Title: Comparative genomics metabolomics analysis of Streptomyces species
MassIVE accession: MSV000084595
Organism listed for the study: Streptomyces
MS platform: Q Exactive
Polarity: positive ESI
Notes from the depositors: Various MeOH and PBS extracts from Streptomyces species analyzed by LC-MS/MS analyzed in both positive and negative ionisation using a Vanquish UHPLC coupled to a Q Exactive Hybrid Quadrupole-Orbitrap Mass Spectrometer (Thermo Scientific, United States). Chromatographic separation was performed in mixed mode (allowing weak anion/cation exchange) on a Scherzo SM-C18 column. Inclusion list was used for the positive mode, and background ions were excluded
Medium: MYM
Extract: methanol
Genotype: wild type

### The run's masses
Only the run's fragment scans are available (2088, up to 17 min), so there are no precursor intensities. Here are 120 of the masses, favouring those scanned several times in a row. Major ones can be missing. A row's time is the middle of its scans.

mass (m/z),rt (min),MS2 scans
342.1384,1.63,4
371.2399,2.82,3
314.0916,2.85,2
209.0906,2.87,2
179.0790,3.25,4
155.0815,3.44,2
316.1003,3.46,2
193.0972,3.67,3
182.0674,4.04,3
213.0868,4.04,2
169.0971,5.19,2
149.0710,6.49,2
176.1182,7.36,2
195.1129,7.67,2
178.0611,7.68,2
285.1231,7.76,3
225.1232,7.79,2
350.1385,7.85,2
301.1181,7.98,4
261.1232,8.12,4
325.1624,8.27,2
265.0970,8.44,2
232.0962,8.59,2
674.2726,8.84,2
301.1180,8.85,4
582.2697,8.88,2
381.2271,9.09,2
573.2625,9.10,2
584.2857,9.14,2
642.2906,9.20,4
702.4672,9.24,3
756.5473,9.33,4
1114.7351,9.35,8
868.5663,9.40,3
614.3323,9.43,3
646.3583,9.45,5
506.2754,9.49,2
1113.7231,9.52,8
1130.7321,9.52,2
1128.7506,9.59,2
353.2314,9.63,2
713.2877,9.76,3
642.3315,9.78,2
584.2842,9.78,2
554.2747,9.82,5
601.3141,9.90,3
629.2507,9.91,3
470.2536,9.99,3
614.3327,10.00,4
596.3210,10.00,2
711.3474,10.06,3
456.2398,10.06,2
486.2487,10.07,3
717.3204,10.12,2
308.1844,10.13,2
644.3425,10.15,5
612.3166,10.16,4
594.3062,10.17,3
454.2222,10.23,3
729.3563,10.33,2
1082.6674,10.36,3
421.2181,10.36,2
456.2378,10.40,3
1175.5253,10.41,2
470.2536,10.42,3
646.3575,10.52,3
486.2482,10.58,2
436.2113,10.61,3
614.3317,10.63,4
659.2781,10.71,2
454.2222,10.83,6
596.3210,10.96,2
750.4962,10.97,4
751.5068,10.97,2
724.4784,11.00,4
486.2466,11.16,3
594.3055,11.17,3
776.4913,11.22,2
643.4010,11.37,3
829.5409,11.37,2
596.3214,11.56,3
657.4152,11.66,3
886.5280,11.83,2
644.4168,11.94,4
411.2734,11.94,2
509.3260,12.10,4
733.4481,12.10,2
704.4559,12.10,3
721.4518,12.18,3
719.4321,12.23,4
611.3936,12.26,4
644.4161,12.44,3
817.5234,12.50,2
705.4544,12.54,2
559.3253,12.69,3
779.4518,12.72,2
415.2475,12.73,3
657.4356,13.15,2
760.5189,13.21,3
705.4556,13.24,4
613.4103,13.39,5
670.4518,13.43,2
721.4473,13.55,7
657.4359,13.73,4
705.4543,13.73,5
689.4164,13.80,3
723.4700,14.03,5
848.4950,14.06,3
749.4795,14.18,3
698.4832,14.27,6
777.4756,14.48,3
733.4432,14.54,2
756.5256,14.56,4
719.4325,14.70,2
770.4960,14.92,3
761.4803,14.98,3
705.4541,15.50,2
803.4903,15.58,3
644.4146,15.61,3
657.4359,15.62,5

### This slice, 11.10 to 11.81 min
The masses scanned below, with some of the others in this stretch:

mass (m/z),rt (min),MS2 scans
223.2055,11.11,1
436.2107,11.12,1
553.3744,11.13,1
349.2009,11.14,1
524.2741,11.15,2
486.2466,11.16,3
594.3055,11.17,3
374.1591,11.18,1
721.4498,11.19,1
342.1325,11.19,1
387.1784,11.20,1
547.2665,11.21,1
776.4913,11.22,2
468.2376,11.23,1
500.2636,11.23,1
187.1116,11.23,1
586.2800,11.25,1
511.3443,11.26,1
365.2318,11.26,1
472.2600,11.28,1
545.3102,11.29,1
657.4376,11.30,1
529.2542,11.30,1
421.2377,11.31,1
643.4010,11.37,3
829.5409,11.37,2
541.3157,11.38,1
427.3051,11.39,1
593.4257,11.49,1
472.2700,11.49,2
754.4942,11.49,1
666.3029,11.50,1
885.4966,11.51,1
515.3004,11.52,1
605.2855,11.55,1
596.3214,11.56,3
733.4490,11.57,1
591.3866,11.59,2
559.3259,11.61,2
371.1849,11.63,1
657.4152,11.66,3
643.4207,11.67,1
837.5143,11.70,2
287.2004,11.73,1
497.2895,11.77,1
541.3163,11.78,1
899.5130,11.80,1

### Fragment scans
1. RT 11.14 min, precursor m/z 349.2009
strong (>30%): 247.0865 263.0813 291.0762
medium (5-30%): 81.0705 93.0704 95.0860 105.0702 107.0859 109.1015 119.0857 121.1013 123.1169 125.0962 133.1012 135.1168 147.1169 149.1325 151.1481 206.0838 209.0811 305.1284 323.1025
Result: Best ion formula, uncertain: C20H29O5+. Much of the strong signal is not assigned to this ion.

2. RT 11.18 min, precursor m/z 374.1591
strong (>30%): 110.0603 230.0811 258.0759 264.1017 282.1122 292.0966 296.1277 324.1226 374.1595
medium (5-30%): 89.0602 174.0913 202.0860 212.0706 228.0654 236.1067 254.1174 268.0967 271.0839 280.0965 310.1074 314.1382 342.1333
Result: Ion C20H24NO6+, likely [M+H]+ of C20H23NO6; structure open.
Peak formulas, by exact mass: 89.0602 C4H9O2+; 110.0603 C6H8NO+; 174.0913 C11H12NO+; 202.0860 C12H12NO2+ (C8H12O4 lost); 212.0706 C13H10NO2+ (C7H14O4 lost); 228.0654 C13H10NO3+ (C7H14O3 lost); 230.0811 C13H12NO3+ (C7H12O3 lost); 236.1067 C16H14NO+ (C4H10O5 lost); 254.1174 C16H16NO2+ (C4H8O4 lost); 258.0759 C14H12NO4+ (C6H12O2 lost); 264.1017 C17H14NO2+; 268.0967 C16H14NO3+ (C4H10O3 lost); 271.0839 C15H13NO4+•; 280.0965 C17H14NO3+; 282.1122 C17H16NO3+ (C3H8O3 lost); 292.0966 C18H14NO3+; 296.1277 C18H18NO3+ (C2H6O3 lost); 310.1074 C18H16NO4+; 324.1226 C19H18NO4+; 342.1333 C19H20NO5+ (CH4O lost); 374.1595 C20H24NO6+ (precursor)

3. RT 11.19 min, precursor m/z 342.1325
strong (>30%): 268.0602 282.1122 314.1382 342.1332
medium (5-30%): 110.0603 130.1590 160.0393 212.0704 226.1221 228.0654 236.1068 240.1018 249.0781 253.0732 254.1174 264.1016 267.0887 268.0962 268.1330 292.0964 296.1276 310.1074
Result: Best ion formula, uncertain: C19H20NO5+.
Peak formulas, by exact mass: 110.0603 C6H8NO+; 160.0393 C9H6NO2+ (C10H14O3 lost); 212.0704 C13H10NO2+ (C6H10O3 lost); 226.1221 C15H16NO+ (C4H4O4 lost); 228.0654 C13H10NO3+ (C6H10O2 lost); 236.1068 C16H14NO+ (C3H6O4 lost); 240.1018 C15H14NO2+ (C4H6O3 lost); 253.0732 C15H11NO3+•; 254.1174 C16H16NO2+ (C3H4O3 lost); 264.1016 C17H14NO2+ (C2H6O3 lost); 268.0602 C15H10NO4+ (C4H10O lost); 268.1330 C17H18NO2+ (C2H2O3 lost); 282.1122 C17H16NO3+ (C2H4O2 lost); 310.1074 C18H16NO4+ (CH4O lost); 314.1382 C18H20NO4+ (CO lost); 342.1332 C19H20NO5+ (precursor)

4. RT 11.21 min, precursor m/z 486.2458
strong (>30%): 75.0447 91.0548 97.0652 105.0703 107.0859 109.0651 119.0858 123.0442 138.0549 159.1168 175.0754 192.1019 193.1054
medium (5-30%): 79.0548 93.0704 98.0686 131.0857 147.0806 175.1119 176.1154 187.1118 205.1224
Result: Tentative formulas, best first: C25H37NNaO7+ 0.18; C31H36NO2S+ 0.09. Low-mass fragments fit 159.1168 C12H15+, 138.0549 C7H8NO2+, 131.0857 C10H11+, 123.0442 C7H7O2+, 119.0858 C9H11+, 109.0651 C7H9O+, 107.0859 C8H11+, 105.0703 C8H9+, 97.0652 C6H9O+, 93.0704 C7H9+, 91.0548 C7H7+, 79.0548 C6H7+, 75.0447 C3H7O2+. Commonly read as 91.0548 (benzyl or tropylium), though other structures fit.

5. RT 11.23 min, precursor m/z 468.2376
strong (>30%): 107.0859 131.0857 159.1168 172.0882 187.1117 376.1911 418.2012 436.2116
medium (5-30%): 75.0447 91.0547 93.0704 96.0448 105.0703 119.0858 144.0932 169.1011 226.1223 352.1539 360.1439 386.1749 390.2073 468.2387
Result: Ion formula C27H34NO6+; adduct and structure open.
Peak formulas, by exact mass: 75.0447 C3H7O2+; 91.0547 C7H7+; 93.0704 C7H9+; 96.0448 C5H6NO+; 105.0703 C8H9+; 107.0859 C8H11+; 119.0858 C9H11+; 131.0857 C10H11+; 144.0932 C11H12+•; 159.1168 C12H15+; 169.1011 C13H13+; 172.0882 C12H12O+•; 187.1117 C13H15O+; 226.1223 C15H16NO+; 352.1539 C21H22NO4+ (C6H12O2 lost); 360.1439 C19H22NO6+ (C8H12 lost); 376.1911 C24H26NO3+ (C3H8O3 lost); 386.1749 C25H24NO3+; 390.2073 C25H28NO3+ (C2H6O3 lost); 418.2012 C26H28NO4+; 436.2116 C26H30NO5+ (CH4O lost); 468.2387 C27H34NO6+ (precursor)
Chance of each structure for C27H37NO8 [M+H-2H2O]+: COC1CCC=C(C)C(=O)NC2=CC(=O)C(=O)C(=C2O)C2OC(C(C)C=C(C)C1O)C(OC)CC2C (16%); none of these (84%)

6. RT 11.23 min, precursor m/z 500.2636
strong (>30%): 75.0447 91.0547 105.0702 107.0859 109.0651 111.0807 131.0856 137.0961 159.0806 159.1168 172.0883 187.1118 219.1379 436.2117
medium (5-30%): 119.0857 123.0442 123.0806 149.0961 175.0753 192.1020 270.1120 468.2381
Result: Ion formula C28H38NO7+; adduct and structure open.
Peak formulas, by exact mass: 75.0447 C3H7O2+; 91.0547 C7H7+; 105.0702 C8H9+; 107.0859 C8H11+; 109.0651 C7H9O+; 111.0807 C7H11O+; 119.0857 C9H11+; 123.0442 C7H7O2+; 123.0806 C8H11O+; 131.0856 C10H11+; 137.0961 C9H13O+; 149.0961 C10H13O+; 159.0806 C11H11O+; 159.1168 C12H15+; 172.0883 C12H12O+•; 175.0753 C11H11O2+; 187.1118 C13H15O+; 192.1020 C11H14NO2+; 219.1379 C14H19O2+; 436.2117 C26H30NO5+; 468.2381 C27H34NO6+ (CH4O lost)

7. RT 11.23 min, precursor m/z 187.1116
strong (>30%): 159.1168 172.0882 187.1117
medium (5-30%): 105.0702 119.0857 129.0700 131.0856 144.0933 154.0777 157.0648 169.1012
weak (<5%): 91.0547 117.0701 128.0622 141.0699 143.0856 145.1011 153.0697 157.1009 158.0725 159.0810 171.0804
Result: Ion formula C13H15O+; adduct and structure open.
Peak formulas, by exact mass: 105.0702 C8H9+ (C5H6O lost); 117.0701 C9H9+ (C4H6O lost); 119.0857 C9H11+ (C4H4O lost); 129.0700 C10H9+ (C3H6O lost); 131.0856 C10H11+ (C3H4O lost); 144.0933 C11H12+•; 145.1011 C11H13+ (C2H2O lost); 157.0648 C11H9O+ (C2H6 lost); 159.1168 C12H15+ (CO lost); 169.1012 C13H13+ (H2O lost); 172.0882 C12H12O+•; 187.1117 C13H15O+ (precursor)

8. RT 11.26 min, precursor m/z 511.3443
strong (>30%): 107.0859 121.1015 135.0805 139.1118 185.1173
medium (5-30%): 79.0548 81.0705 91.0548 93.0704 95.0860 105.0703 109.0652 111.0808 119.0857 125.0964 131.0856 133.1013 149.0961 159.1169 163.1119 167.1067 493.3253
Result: Ion formula C32H47O5+; adduct and structure open.
Peak formulas, by exact mass: 79.0548 C6H7+; 81.0705 C6H9+; 91.0548 C7H7+; 93.0704 C7H9+; 95.0860 C7H11+; 105.0703 C8H9+; 107.0859 C8H11+; 109.0652 C7H9O+; 111.0808 C7H11O+; 119.0857 C9H11+; 121.1015 C9H13+; 125.0964 C8H13O+; 131.0856 C10H11+; 133.1013 C10H13+; 135.0805 C9H11O+; 139.1118 C9H15O+; 149.0961 C10H13O+; 159.1169 C12H15+; 163.1119 C11H15O+; 167.1067 C10H15O2+; 185.1173 C10H17O3+

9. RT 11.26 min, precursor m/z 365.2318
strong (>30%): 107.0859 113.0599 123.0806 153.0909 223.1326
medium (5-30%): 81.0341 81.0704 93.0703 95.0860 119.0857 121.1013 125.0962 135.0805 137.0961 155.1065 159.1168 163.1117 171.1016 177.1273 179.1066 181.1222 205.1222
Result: Ion formula C21H33O5+; adduct and structure open.
Peak formulas, by exact mass: 81.0341 C5H5O+; 81.0704 C6H9+; 93.0703 C7H9+; 95.0860 C7H11+; 107.0859 C8H11+; 113.0599 C6H9O2+; 119.0857 C9H11+; 121.1013 C9H13+; 123.0806 C8H11O+; 125.0962 C8H13O+; 135.0805 C9H11O+; 137.0961 C9H13O+; 153.0909 C9H13O2+; 155.1065 C9H15O2+; 159.1168 C12H15+; 163.1117 C11H15O+; 171.1016 C9H15O3+ (C12H18O2 lost); 177.1273 C12H17O+ (C9H16O4 lost); 179.1066 C11H15O2+ (C10H18O3 lost); 181.1222 C11H17O2+ (C10H16O3 lost); 205.1222 C13H17O2+ (C8H16O3 lost); 223.1326 C13H19O3+ (C8H14O2 lost)

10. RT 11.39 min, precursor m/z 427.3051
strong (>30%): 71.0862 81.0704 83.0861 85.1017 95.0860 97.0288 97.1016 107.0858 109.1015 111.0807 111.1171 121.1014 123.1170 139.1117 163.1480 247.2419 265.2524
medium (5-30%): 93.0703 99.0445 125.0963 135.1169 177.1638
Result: Best ion formula, uncertain: C24H43O6+.
Peak formulas, by exact mass: 71.0862 C5H11+; 81.0704 C6H9+; 83.0861 C6H11+; 85.1017 C6H13+; 93.0703 C7H9+; 95.0860 C7H11+; 97.0288 C5H5O2+; 97.1016 C7H13+; 99.0445 C5H7O2+; 107.0858 C8H11+; 109.1015 C8H13+; 111.0807 C7H11O+; 111.1171 C8H15+; 121.1014 C9H13+; 123.1170 C9H15+; 125.0963 C8H13O+; 135.1169 C10H15+; 139.1117 C9H15O+; 163.1480 C12H19+; 177.1638 C13H21+; 247.2419 C18H31+ (C6H12O6 lost); 265.2524 C18H33O+ (C6H10O5 lost)

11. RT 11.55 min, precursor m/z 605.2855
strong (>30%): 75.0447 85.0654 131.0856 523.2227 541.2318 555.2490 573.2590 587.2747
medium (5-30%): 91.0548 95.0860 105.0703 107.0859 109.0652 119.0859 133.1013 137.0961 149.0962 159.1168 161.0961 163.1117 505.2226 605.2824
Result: Tentative formulas, best first: C34H41N2O8+ 0.71. If right, neutral C34H40N2O8, [M+H]+. Under C34H41N2O8+: assigned ions: 587.2747 C34H39N2O7+, 573.2590 C33H37N2O7+, 555.2490 C33H35N2O6+, 523.2227 C32H31N2O5+, 505.2226 C30H33O7+, 163.1117 C11H15O+, 161.0961 C11H13O+, 159.1168 C12H15+, 149.0962 C10H13O+, 137.0961 C9H13O+, 133.1013 C10H13+, 131.0856 C10H11+, 119.0859 C9H11+, 109.0652 C7H9O+, 107.0859 C8H11+, 105.0703 C8H9+, 95.0860 C7H11+, 91.0548 C7H7+, 85.0654 C5H9O+, 75.0447 C3H7O2+.

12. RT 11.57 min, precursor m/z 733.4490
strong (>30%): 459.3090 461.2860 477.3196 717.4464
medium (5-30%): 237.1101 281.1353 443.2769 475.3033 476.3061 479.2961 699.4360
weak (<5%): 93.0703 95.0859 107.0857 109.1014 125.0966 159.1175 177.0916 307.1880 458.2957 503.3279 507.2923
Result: Ion C39H66NaO11+, likely [M+Na]+ of C39H66O11; structure open.

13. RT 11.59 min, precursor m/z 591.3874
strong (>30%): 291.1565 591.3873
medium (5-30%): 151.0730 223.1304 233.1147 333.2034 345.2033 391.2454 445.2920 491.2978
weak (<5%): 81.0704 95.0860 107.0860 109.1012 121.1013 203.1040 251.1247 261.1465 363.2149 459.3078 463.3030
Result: Ion C32H56NaO8+, likely [M+Na]+ of C32H56O8; structure open.
Peak formulas, by exact mass: 151.0730 C7H12NaO2+; 223.1304 C11H20NaO3+; 233.1147 C12H18NaO3+; 291.1565 C15H24NaO4+; 333.2034 C18H30NaO4+; 345.2033 C19H30NaO4+; 363.2149 C19H32NaO5+; 391.2454 C21H36NaO5+; 445.2920 C25H42NaO5+ (C7H14O3 lost); 459.3078 C26H44NaO5+ (C6H12O3 lost); 463.3030 C25H44NaO6+ (C7H12O2 lost); 491.2978 C26H44NaO7+ (C6H12O lost); 591.3873 C32H56NaO8+ (precursor)

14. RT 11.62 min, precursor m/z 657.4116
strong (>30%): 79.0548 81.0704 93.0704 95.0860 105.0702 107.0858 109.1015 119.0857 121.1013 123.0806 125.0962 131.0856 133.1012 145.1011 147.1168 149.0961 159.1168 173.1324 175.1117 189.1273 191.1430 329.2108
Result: Best ion formula, uncertain: C35H62O9P+. Another ion of the same compound would help confirm this.
Peak formulas, by exact mass: 79.0548 C6H7+; 81.0704 C6H9+; 93.0704 C7H9+; 95.0860 C7H11+; 105.0702 C8H9+; 107.0858 C8H11+; 109.1015 C8H13+; 119.0857 C9H11+; 121.1013 C9H13+; 123.0806 C8H11O+; 125.0962 C8H13O+; 131.0856 C10H11+; 133.1012 C10H13+; 145.1011 C11H13+; 147.1168 C11H15+; 149.0961 C10H13O+; 159.1168 C12H15+; 173.1324 C13H17+; 175.1117 C12H15O+; 189.1273 C13H17O+; 191.1430 C13H19O+; 329.2108 C21H29O3+

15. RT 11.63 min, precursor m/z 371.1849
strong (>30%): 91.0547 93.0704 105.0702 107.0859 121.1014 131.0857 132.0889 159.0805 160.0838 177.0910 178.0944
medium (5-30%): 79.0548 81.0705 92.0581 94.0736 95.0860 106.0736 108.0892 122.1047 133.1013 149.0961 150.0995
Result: Low-mass fragments fit 149.0961 C10H13O+, 133.1013 C10H13+, 131.0857 C10H11+, 121.1014 C9H13+, 107.0859 C8H11+, 105.0702 C8H9+, 95.0860 C7H11+, 93.0704 C7H9+, 91.0547 C7H7+, 81.0705 C6H9+, 79.0548 C6H7+. Commonly read as 91.0547 (benzyl or tropylium), though other structures fit.

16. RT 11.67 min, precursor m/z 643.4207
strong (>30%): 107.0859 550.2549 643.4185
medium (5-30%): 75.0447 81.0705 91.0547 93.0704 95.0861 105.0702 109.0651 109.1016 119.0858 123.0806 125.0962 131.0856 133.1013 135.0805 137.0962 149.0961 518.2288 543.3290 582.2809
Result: Low-mass fragments fit 149.0961 C10H13O+, 137.0962 C9H13O+, 135.0805 C9H11O+, 133.1013 C10H13+, 131.0856 C10H11+, 125.0962 C8H13O+, 123.0806 C8H11O+, 119.0858 C9H11+, 109.1016 C8H13+, 109.0651 C7H9O+, 107.0859 C8H11+, 105.0702 C8H9+, 95.0861 C7H11+, 93.0704 C7H9+, 91.0547 C7H7+, 81.0705 C6H9+, 75.0447 C3H7O2+. Commonly read as 91.0547 (benzyl or tropylium), though other structures fit.

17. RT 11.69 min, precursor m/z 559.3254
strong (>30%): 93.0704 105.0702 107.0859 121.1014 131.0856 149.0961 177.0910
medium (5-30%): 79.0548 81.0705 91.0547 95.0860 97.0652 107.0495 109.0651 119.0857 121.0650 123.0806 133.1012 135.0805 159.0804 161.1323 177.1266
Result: Tentative formulas, best first: C32H47O8+ 0.46. Low-mass fragments fit 161.1323 C12H17+, 149.0961 C10H13O+, 135.0805 C9H11O+, 133.1012 C10H13+, 131.0856 C10H11+, 123.0806 C8H11O+, 121.1014 C9H13+, 121.0650 C8H9O+, 119.0857 C9H11+, 109.0651 C7H9O+, 107.0859 C8H11+, 107.0495 C7H7O+, 105.0702 C8H9+, 97.0652 C6H9O+, 95.0860 C7H11+, 93.0704 C7H9+, 91.0547 C7H7+, 81.0705 C6H9+, 79.0548 C6H7+. Commonly read as 91.0547 (benzyl or tropylium), though other structures fit.

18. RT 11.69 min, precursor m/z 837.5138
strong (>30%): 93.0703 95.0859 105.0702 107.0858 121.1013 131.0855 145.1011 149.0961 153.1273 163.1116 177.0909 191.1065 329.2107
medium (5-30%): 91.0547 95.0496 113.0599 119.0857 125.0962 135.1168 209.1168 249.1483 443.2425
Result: Low-mass fragments fit 163.1116 C11H15O+, 153.1273 C10H17O+, 149.0961 C10H13O+, 145.1011 C11H13+, 135.1168 C10H15+, 131.0855 C10H11+, 125.0962 C8H13O+, 121.1013 C9H13+, 119.0857 C9H11+, 113.0599 C6H9O2+, 107.0858 C8H11+, 105.0702 C8H9+, 95.0859 C7H11+, 95.0496 C6H7O+, 93.0703 C7H9+, 91.0547 C7H7+. Commonly read as 91.0547 (benzyl or tropylium), though other structures fit.

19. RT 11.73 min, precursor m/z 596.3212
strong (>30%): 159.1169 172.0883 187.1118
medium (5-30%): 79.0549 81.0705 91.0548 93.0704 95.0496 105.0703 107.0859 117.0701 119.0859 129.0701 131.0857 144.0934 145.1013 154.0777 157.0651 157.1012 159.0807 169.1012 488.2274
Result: Tentative formulas, best first: C34H46NO8+ 0.73. Under C34H46NO8+: fragment formulas: 488.2274 C26H34NO8+, 187.1118 C13H15O+, 169.1012 C13H13+, 159.1169 C12H15+, 159.0807 C11H11O+, 157.1012 C12H13+, 157.0651 C11H9O+, 145.1013 C11H13+, 131.0857 C10H11+, 129.0701 C10H9+, 119.0859 C9H11+, 117.0701 C9H9+, 107.0859 C8H11+, 105.0703 C8H9+, 95.0496 C6H7O+, 93.0704 C7H9+, 91.0548 C7H7+, 81.0705 C6H9+, 79.0549 C6H7+.

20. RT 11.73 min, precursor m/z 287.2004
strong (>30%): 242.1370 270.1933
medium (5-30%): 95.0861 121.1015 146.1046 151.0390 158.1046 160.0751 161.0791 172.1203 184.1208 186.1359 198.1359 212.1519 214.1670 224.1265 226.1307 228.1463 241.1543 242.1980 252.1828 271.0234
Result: Ion formula C19H27O2+; adduct and structure open. This scan alone may not settle the call. Much of the strong signal is not assigned to this ion.

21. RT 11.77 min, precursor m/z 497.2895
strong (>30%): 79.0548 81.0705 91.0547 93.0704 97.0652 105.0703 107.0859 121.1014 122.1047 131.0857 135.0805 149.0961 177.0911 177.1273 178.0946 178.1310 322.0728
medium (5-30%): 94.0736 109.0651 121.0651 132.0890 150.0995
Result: Best ion formula, uncertain: C30H41O6+. Another ion of the same compound would help confirm this.
Peak formulas, by exact mass: 79.0548 C6H7+; 81.0705 C6H9+; 91.0547 C7H7+; 93.0704 C7H9+; 97.0652 C6H9O+; 105.0703 C8H9+; 107.0859 C8H11+; 109.0651 C7H9O+; 121.0651 C8H9O+; 121.1014 C9H13+; 131.0857 C10H11+; 135.0805 C9H11O+; 149.0961 C10H13O+; 177.0911 C11H13O2+; 177.1273 C12H17O+

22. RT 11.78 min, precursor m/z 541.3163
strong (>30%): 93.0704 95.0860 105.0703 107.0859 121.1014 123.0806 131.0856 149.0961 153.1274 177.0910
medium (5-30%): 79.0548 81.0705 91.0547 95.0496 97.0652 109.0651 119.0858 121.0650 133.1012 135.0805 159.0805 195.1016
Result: Best ion formula, uncertain: C32H45O7+.
Peak formulas, by exact mass: 79.0548 C6H7+; 81.0705 C6H9+; 91.0547 C7H7+; 93.0704 C7H9+; 95.0496 C6H7O+; 95.0860 C7H11+; 97.0652 C6H9O+; 105.0703 C8H9+; 107.0859 C8H11+; 109.0651 C7H9O+; 119.0858 C9H11+; 121.0650 C8H9O+; 121.1014 C9H13+; 123.0806 C8H11O+; 131.0856 C10H11+; 133.1012 C10H13+; 135.0805 C9H11O+; 149.0961 C10H13O+; 153.1274 C10H17O+; 159.0805 C11H11O+; 177.0910 C11H13O2+; 195.1016 C11H15O3+

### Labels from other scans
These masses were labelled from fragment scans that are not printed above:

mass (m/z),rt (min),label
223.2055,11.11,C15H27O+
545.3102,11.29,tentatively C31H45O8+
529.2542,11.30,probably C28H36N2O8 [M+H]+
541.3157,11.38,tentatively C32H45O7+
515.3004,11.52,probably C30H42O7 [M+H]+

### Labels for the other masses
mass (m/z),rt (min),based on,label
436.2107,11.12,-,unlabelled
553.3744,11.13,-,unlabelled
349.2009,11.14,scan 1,tentatively C20H29O5+ (the spectrum may be mixed)
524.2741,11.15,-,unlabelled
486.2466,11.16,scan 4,unlabelled
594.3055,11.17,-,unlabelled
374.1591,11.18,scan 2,probably C20H23NO6 [M+H]+
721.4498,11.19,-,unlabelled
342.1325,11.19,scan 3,tentatively C19H20NO5+
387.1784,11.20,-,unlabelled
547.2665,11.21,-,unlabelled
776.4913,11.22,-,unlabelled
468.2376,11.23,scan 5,C27H34NO6+
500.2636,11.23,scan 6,C28H38NO7+
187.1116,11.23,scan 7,C13H15O+
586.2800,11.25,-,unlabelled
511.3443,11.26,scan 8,C32H47O5+
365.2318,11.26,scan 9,C21H33O5+
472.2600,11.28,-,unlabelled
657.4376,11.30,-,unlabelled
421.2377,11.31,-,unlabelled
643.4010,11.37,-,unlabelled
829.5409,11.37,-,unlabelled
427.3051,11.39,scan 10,tentatively C24H43O6+
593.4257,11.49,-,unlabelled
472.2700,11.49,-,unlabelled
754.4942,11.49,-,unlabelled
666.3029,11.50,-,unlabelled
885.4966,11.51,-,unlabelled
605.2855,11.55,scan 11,unlabelled
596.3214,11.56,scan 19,unlabelled
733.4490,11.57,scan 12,probably C39H66O11 [M+Na]+
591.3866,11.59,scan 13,probably C32H56O8 [M+Na]+
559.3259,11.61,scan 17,unlabelled
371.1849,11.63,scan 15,unlabelled
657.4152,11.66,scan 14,tentatively C35H62O9P+
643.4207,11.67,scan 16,unlabelled
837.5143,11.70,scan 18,unlabelled
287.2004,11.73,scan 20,probably C19H27O2+ (the spectrum may be mixed)
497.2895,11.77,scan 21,tentatively C30H41O6+
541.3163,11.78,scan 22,tentatively C32H45O7+
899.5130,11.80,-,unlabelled